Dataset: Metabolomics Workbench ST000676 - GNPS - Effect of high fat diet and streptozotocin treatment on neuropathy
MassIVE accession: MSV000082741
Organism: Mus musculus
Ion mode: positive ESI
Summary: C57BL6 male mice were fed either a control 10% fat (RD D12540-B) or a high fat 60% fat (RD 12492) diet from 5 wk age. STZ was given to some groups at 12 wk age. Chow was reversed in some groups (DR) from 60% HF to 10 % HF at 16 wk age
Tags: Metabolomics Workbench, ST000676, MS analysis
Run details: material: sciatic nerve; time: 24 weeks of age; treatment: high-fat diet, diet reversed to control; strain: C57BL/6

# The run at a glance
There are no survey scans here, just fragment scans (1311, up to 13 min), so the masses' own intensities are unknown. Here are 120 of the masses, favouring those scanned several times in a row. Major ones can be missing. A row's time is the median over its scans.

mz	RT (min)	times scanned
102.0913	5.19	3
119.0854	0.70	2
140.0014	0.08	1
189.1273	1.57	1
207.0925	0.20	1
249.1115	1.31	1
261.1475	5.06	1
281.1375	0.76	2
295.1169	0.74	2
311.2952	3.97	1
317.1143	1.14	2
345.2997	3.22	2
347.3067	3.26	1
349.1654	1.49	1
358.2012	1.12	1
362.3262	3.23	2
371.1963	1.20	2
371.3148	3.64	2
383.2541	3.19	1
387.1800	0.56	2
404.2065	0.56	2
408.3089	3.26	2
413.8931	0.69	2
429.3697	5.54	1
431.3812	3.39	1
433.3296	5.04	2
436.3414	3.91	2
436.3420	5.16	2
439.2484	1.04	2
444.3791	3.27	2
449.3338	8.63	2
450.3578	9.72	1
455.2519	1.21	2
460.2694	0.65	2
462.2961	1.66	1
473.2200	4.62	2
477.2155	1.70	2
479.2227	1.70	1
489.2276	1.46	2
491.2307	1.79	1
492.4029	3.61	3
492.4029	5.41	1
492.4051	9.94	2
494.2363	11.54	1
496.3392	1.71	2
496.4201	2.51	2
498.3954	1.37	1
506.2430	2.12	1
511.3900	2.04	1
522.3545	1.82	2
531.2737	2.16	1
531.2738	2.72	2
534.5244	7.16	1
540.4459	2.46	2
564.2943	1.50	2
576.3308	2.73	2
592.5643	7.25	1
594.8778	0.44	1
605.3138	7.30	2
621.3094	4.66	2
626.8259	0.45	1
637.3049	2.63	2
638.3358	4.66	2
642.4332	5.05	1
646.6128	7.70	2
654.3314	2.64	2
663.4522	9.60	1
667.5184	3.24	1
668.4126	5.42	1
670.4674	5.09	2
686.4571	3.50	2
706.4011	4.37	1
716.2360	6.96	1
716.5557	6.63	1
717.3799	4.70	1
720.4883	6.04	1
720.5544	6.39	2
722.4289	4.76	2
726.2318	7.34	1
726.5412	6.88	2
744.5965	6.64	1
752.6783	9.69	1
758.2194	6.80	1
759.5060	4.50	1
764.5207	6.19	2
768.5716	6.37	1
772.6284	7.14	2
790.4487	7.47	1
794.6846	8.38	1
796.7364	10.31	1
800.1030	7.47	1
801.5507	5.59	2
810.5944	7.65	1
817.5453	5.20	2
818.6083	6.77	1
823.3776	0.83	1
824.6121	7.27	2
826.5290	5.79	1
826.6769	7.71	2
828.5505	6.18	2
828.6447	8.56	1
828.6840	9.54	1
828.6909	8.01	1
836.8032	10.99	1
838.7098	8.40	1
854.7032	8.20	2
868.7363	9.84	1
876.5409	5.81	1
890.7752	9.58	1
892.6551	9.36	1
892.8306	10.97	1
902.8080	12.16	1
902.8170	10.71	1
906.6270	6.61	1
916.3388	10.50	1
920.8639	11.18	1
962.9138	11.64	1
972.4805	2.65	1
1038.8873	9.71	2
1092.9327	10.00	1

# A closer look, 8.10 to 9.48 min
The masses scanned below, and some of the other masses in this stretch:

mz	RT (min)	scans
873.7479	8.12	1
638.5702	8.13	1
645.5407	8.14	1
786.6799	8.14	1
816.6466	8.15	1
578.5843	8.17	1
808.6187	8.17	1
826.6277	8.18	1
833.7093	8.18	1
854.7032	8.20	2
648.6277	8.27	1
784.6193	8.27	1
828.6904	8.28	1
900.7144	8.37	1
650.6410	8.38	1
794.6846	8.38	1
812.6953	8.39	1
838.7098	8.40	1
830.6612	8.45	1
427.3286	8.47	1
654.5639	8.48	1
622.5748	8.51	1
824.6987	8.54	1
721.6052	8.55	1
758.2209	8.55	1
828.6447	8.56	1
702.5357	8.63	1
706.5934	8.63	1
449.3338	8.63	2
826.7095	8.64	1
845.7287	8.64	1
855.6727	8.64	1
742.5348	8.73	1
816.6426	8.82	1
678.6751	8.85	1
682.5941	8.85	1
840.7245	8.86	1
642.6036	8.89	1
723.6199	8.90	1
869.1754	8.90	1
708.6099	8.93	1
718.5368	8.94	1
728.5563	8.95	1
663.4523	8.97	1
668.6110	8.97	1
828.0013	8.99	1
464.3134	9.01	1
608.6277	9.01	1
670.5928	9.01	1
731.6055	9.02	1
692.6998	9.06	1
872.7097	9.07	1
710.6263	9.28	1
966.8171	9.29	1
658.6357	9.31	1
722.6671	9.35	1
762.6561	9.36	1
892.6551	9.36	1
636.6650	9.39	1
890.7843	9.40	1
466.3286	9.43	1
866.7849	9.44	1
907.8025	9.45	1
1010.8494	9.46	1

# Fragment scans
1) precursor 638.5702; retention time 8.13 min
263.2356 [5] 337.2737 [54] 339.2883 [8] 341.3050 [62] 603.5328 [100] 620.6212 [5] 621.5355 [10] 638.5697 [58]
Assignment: Fragments are those of a diacylglycerol. Mass fits DG 18:0_18:2, C39H72O5, as [M+NH4]+.
Peak assignments: 638.5697 C39H76NO5+ precursor; 603.5328 C39H71O4+ (loss of H2O + NH3); 341.3050 C21H41O3+; 339.2883 C21H39O3+; 337.2737 C21H37O3+; 263.2356 C18H31O+

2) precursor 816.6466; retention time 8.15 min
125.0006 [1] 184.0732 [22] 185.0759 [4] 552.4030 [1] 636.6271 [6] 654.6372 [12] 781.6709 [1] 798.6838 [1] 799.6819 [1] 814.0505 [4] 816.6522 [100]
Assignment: Lipid: PC 38:1 (C46H90NO8P, [M+H]+). Only the total of carbons and double bonds is known.
Peak assignments: 816.6522 C46H91NO8P+ precursor; 654.6372 C41H84NO4+ (loss of C5H7O4P); 636.6271 C41H82NO3+ (loss of C5H9O5P); 184.0732 C5H15NO4P+; 125.0006 C2H6O4P+

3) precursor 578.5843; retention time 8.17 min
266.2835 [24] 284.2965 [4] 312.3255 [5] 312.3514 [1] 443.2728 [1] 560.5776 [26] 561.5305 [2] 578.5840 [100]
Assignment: Composition C38H76NO2+; not identified further. (p = 1.00).
Peak assignments: 578.5840 C38H76NO2+ precursor; 560.5776 C38H74NO+ (loss of H2O); 312.3255 C20H42NO+; 284.2965 C18H38NO+; 266.2835 C18H36N+

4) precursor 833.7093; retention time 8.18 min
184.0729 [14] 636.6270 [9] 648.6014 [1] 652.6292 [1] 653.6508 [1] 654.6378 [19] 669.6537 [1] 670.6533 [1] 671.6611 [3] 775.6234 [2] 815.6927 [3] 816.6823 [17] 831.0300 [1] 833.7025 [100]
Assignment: Precursor loses NH3 to 816.6823, C6H10O5 to 671.6611.

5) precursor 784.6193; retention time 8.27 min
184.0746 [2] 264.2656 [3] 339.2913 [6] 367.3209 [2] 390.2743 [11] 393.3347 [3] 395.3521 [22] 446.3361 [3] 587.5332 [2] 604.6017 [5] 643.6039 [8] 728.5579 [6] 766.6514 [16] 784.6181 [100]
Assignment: Composition C45H87NO7P+; not identified further. (p = 0.99). Likely class: Glycerophospholipids.
Peak assignments: 784.6181 C45H87NO7P+ precursor; 728.5579 C41H79NO7P+ (loss of C4H8); 643.6039 C43H79O3+ (loss of C2H8NO4P); 604.6017 C40H78NO2+ (loss of C5H9O5P); 395.3521 C25H47O3+; 393.3347 C25H45O3+; 390.2743 C20H41NO4P+; 367.3209 C23H43O3+

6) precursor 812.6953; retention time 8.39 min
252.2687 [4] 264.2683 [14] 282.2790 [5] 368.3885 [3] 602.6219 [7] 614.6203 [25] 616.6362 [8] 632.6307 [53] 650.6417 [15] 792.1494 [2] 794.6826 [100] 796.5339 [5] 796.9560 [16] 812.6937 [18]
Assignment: Composition C48H94NO8+; not identified further. (p = 1.00). Likely class: Sphingolipids.
Peak assignments: 812.6937 C48H94NO8+ precursor; 794.6826 C48H92NO7+ (loss of H2O); 650.6417 C42H84NO3+ (loss of C6H10O5); 632.6307 C42H82NO2+ (loss of C6H12O6); 616.6362 C42H82NO+ (loss of C6H12O7); 614.6203 C42H80NO+ (loss of C6H14O7); 602.6219 C41H80NO+; 282.2790 C18H36NO+; 264.2683 C18H34N+; 252.2687 C17H34N+

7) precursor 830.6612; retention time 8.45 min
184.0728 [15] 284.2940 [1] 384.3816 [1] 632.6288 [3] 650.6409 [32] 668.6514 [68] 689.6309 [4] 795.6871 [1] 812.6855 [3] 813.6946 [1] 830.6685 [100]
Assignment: Composition C47H93NO8P+; not identified further. (p = 0.94).
Peak assignments: 830.6685 C47H93NO8P+ precursor; 668.6514 C42H86NO4+ (loss of C5H7O4P); 650.6409 C42H84NO3+ (loss of C5H9O5P); 184.0728 C5H15NO4P+

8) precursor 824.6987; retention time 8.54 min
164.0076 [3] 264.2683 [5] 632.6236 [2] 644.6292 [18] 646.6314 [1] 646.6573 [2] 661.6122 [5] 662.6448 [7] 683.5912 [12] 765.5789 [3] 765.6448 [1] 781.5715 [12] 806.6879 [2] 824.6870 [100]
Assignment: [M+H]+ of HexCer 18:1;O2/25:1, C49H93NO8 (rule-based lipid annotation).
Peak assignments: 806.6879 C49H92NO7+ (loss of H2O); 662.6448 C43H84NO3+ (loss of C6H10O5); 661.6122 C43H81O4+ (loss of C6H13NO4); 644.6292 C47H80+•; 264.2683 C18H34N+

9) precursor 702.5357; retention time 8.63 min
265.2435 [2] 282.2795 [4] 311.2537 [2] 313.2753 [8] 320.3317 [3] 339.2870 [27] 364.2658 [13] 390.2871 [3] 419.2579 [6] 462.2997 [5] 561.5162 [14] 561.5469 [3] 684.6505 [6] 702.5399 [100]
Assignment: Composition C39H77NO7P+; not identified further.

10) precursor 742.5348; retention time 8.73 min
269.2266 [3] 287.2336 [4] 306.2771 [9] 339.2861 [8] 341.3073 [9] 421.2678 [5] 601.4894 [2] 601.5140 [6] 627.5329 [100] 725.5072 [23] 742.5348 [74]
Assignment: Composition C41H77NO8P+; not identified further. (p = 0.95).
Peak assignments: 742.5348 C41H77NO8P+ precursor; 725.5072 C41H74O8P+ (loss of NH3)

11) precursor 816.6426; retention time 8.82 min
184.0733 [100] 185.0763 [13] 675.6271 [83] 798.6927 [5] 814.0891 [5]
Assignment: Precursor ion composition C46H91NO8P+; no structure assigned.
Peak assignments: 675.6271 C44H83O4+ (loss of C2H8NO4P); 184.0733 C5H15NO4P+

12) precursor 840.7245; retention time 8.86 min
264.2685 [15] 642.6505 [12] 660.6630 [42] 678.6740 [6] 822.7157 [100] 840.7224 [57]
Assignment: C50H98NO8+; most likely C50H97NO8 as [M+H]+. No structure assigned. (p = 0.99). Likely class: Sphingolipids.
Peak assignments: 840.7224 C50H98NO8+ precursor; 822.7157 C50H96NO7+ (loss of H2O); 678.6740 C44H88NO3+ (loss of C6H10O5); 660.6630 C44H86NO2+ (loss of C6H12O6); 264.2685 C18H34N+

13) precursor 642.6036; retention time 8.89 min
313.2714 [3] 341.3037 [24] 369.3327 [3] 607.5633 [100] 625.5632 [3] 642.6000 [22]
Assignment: Fragments are those of a diacylglycerol. Mass fits DG 18:0_18:0, C39H76O5, as [M+NH4]+.
Peak assignments: 642.6000 C39H80NO5+ precursor; 607.5633 C39H75O4+ (loss of H2O + NH3); 341.3037 C21H41O3+

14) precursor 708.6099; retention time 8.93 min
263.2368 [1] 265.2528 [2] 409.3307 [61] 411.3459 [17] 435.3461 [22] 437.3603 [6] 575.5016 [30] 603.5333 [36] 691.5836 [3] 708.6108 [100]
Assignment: triacylglycerol; TG 40:2; C43H78O6; [M+NH4]+.
Peak assignments: 708.6108 C43H82NO6+ precursor; 691.5836 C43H79O6+ (loss of NH3); 603.5333 C39H71O4+ (loss of C4H11NO2); 575.5016 C37H67O4+ (loss of C6H15NO2); 437.3603 C27H49O4+; 435.3461 C27H47O4+; 411.3459 C25H47O4+; 409.3307 C25H45O4+

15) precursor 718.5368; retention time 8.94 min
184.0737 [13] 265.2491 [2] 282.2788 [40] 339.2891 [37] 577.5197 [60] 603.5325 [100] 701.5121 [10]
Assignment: Composition C39H77NO8P+; not identified further. (p = 0.97). Likely class: Glycerophospholipids.
Peak assignments: 701.5121 C39H74O8P+ (loss of NH3); 577.5197 C37H69O4+ (loss of C2H8NO4P); 339.2891 C21H39O3+; 282.2788 C18H36NO+; 184.0737 C5H15NO4P+

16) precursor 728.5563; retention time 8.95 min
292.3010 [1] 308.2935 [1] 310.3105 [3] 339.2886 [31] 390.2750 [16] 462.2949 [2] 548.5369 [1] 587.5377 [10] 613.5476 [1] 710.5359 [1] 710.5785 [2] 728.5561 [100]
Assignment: C41H79NO7P+; most likely C41H78NO7P as [M+H]+. No structure assigned. (p = 0.98).
Peak assignments: 728.5561 C41H79NO7P+ precursor; 587.5377 C39H71O3+ (loss of C2H8NO4P); 390.2750 C20H41NO4P+; 339.2886 C21H39O3+; 310.3105 C20H40NO+

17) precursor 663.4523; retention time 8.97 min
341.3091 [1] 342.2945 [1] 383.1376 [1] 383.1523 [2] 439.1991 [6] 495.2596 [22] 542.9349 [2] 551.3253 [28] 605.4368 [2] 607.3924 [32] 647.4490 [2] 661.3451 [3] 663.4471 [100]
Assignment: Putatively Tris(2,4-di-tert-butylphenyl)phosphate (C42H63O4P, [M+H]+): CC(C)(C)c1ccc(OP(=O)(Oc2ccc(C(C)(C)C)cc2C(C)(C)C)Oc2ccc(C(C)(C)C)cc2C(C)(C)C)c(C(C)(C)C)c1. (Organic acids and derivatives > Organic phosphoric acids and derivatives).
Peak assignments: 663.4471 C42H64O4P+ precursor; 607.3924 C38H56O4P+ (loss of C4H8); 551.3253 C34H48O4P+ (loss of C8H16)

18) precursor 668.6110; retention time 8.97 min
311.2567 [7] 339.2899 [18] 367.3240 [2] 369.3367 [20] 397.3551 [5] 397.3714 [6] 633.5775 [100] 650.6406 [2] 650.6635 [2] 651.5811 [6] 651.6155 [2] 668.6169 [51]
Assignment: Candidate ion formulas, none certain: C40H82N3O2S+ 0.09. Precursor loses H2O + NH3 to 633.5775.

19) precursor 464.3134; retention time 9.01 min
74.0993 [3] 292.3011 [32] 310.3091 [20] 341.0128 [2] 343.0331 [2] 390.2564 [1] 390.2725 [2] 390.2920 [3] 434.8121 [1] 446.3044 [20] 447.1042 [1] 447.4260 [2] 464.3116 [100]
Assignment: [M+H]+ of LPE O-18:2, C23H46NO6P. (p = 0.94).
Peak assignments: 464.3116 C23H47NO6P+ precursor; 446.3044 C23H45NO5P+ (loss of H2O); 310.3091 C20H40NO+ (loss of C3H7O5P); 292.3011 C20H38N+ (loss of C3H9O6P)

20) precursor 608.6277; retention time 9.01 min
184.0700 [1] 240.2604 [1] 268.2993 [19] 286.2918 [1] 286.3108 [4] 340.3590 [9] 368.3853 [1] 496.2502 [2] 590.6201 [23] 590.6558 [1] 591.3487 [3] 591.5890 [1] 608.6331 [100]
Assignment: C40H82NO2+; most likely C40H81NO2 as [M+H]+. No structure assigned. (p = 0.98). Likely class: Fatty Acyls.
Peak assignments: 608.6331 C40H82NO2+ precursor; 590.6201 C40H80NO+ (loss of H2O); 340.3590 C22H46NO+; 286.3108 C18H40NO+; 268.2993 C18H38N+

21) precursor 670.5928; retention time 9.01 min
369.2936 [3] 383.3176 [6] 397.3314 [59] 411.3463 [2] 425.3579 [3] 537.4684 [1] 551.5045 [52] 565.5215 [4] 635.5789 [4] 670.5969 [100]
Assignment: C40H80NO6+; most likely C40H76O6 as [M+NH4]+. No structure assigned. (p = 0.96). Likely class: Glycerolipids.
Peak assignments: 670.5969 C40H80NO6+ precursor; 551.5045 C35H67O4+ (loss of C5H13NO2); 397.3314 C24H45O4+; 383.3176 C23H43O4+

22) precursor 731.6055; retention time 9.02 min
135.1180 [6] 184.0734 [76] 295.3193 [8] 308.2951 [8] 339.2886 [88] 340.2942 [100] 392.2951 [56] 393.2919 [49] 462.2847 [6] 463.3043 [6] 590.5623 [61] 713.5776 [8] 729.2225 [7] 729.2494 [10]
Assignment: Fragments are those of a sphingomyelin. Mass fits SM 36:1;O2, C41H83N2O6P, as [M+H]+.
Peak assignments: 590.5623 C35H77NO3P+ (loss of C6H7NO3); 392.2951 C27H38NO+; 339.2886 C21H39O3+; 308.2951 C20H38NO+; 184.0734 C5H15NO4P+

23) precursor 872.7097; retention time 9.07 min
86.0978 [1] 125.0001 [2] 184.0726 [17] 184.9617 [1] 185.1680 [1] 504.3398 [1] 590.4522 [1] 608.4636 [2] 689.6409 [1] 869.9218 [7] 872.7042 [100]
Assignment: [M+H]+ of PC 42:1, C50H98NO8P (rule-based lipid annotation).
Peak assignments: 872.7042 C50H99NO8P+ precursor; 608.4636 C32H67NO7P+; 184.0726 C5H15NO4P+; 125.0001 C2H6O4P+

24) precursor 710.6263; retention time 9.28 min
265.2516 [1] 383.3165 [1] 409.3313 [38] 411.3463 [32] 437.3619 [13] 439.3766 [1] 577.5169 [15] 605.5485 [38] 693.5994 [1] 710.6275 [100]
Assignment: Lipid: TG 40:1 (C43H80O6, [M+NH4]+).
Peak assignments: 710.6275 C43H84NO6+ precursor; 605.5485 C39H73O4+ (loss of C4H11NO2); 577.5169 C37H69O4+ (loss of C6H15NO2); 437.3619 C27H49O4+; 411.3463 C25H47O4+; 409.3313 C25H45O4+

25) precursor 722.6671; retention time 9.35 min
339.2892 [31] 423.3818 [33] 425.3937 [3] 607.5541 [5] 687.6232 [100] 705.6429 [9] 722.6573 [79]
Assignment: Fragments are those of a diacylglycerol. Mass fits DG 18:1_24:1, C45H84O5, as [M+NH4]+. Chain lengths come from the fragments; sn-positions and double-bond positions are open.
Peak assignments: 722.6573 C45H88NO5+ precursor; 705.6429 C45H85O5+ (loss of NH3); 423.3818 C27H51O3+; 339.2892 C21H39O3+

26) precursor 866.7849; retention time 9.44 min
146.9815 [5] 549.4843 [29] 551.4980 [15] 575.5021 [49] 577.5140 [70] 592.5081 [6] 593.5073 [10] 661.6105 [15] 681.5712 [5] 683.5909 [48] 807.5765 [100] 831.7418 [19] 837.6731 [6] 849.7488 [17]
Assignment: Tentative composition C53H104NO7+. A better scan would help confirm this.

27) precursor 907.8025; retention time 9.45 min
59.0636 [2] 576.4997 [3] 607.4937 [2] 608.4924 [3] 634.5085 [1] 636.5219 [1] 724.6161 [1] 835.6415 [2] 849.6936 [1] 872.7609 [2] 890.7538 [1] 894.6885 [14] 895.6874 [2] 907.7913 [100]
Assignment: Tentative composition C55H107N2O7+. Another ion of the same compound would help confirm this.

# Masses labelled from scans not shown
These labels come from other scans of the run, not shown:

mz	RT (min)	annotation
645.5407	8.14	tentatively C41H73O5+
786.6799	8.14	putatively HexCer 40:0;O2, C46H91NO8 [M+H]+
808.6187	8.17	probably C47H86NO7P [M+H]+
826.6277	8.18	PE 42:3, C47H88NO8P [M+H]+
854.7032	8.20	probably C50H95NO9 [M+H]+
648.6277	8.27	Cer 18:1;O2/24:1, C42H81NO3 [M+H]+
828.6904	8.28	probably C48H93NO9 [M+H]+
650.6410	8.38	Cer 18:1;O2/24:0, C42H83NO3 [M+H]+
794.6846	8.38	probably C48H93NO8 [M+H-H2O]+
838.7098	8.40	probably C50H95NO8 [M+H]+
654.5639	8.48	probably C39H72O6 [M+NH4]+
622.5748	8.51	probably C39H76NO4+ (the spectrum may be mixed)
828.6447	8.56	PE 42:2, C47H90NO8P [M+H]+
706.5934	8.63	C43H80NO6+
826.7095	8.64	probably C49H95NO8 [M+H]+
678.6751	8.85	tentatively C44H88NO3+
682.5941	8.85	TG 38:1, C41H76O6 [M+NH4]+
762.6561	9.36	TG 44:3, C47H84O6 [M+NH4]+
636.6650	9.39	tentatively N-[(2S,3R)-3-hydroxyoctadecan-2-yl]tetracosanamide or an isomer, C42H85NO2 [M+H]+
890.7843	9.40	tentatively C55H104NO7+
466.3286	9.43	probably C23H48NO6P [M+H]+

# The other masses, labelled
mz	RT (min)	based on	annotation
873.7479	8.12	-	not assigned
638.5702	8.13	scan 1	DG 18:0_18:2, C39H72O5 [M+NH4]+
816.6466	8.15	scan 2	PC 38:1, C46H90NO8P [M+H]+
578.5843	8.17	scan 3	C38H76NO2+
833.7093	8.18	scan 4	not assigned
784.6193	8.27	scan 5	C45H87NO7P+
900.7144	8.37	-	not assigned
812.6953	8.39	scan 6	C48H94NO8+
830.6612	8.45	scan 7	C47H93NO8P+
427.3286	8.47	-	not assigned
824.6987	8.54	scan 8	HexCer 18:1;O2/25:1, C49H93NO8 [M+H]+
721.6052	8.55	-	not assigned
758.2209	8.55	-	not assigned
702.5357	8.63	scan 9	probably C39H77NO7P+
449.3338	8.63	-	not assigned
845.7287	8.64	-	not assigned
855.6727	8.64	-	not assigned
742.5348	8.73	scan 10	C41H77NO8P+
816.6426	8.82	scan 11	C46H91NO8P+
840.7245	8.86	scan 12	probably C50H97NO8 [M+H]+
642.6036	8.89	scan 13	DG 18:0_18:0, C39H76O5 [M+NH4]+
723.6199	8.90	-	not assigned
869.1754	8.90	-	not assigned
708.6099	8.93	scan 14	TG 40:2, C43H78O6 [M+NH4]+
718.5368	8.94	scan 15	C39H77NO8P+
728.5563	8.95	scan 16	probably C41H78NO7P [M+H]+
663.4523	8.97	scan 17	putatively Tris(2,4-di-tert-butylphenyl)phosphate, C42H63O4P [M+H]+, usually a lab contaminant
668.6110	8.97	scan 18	not assigned
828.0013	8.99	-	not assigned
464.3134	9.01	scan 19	LPE O-18:2, C23H46NO6P [M+H]+
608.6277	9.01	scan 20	probably C40H81NO2 [M+H]+
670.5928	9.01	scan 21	probably C40H76O6 [M+NH4]+
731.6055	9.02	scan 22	SM 36:1;O2, C41H83N2O6P [M+H]+
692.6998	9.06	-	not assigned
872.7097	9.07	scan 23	PC 42:1, C50H98NO8P [M+H]+
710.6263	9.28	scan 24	TG 40:1, C43H80O6 [M+NH4]+
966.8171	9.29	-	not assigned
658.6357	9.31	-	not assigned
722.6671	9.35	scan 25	DG 18:1_24:1, C45H84O5 [M+NH4]+
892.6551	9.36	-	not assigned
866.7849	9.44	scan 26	tentatively C53H104NO7+
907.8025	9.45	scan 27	tentatively C55H107N2O7+
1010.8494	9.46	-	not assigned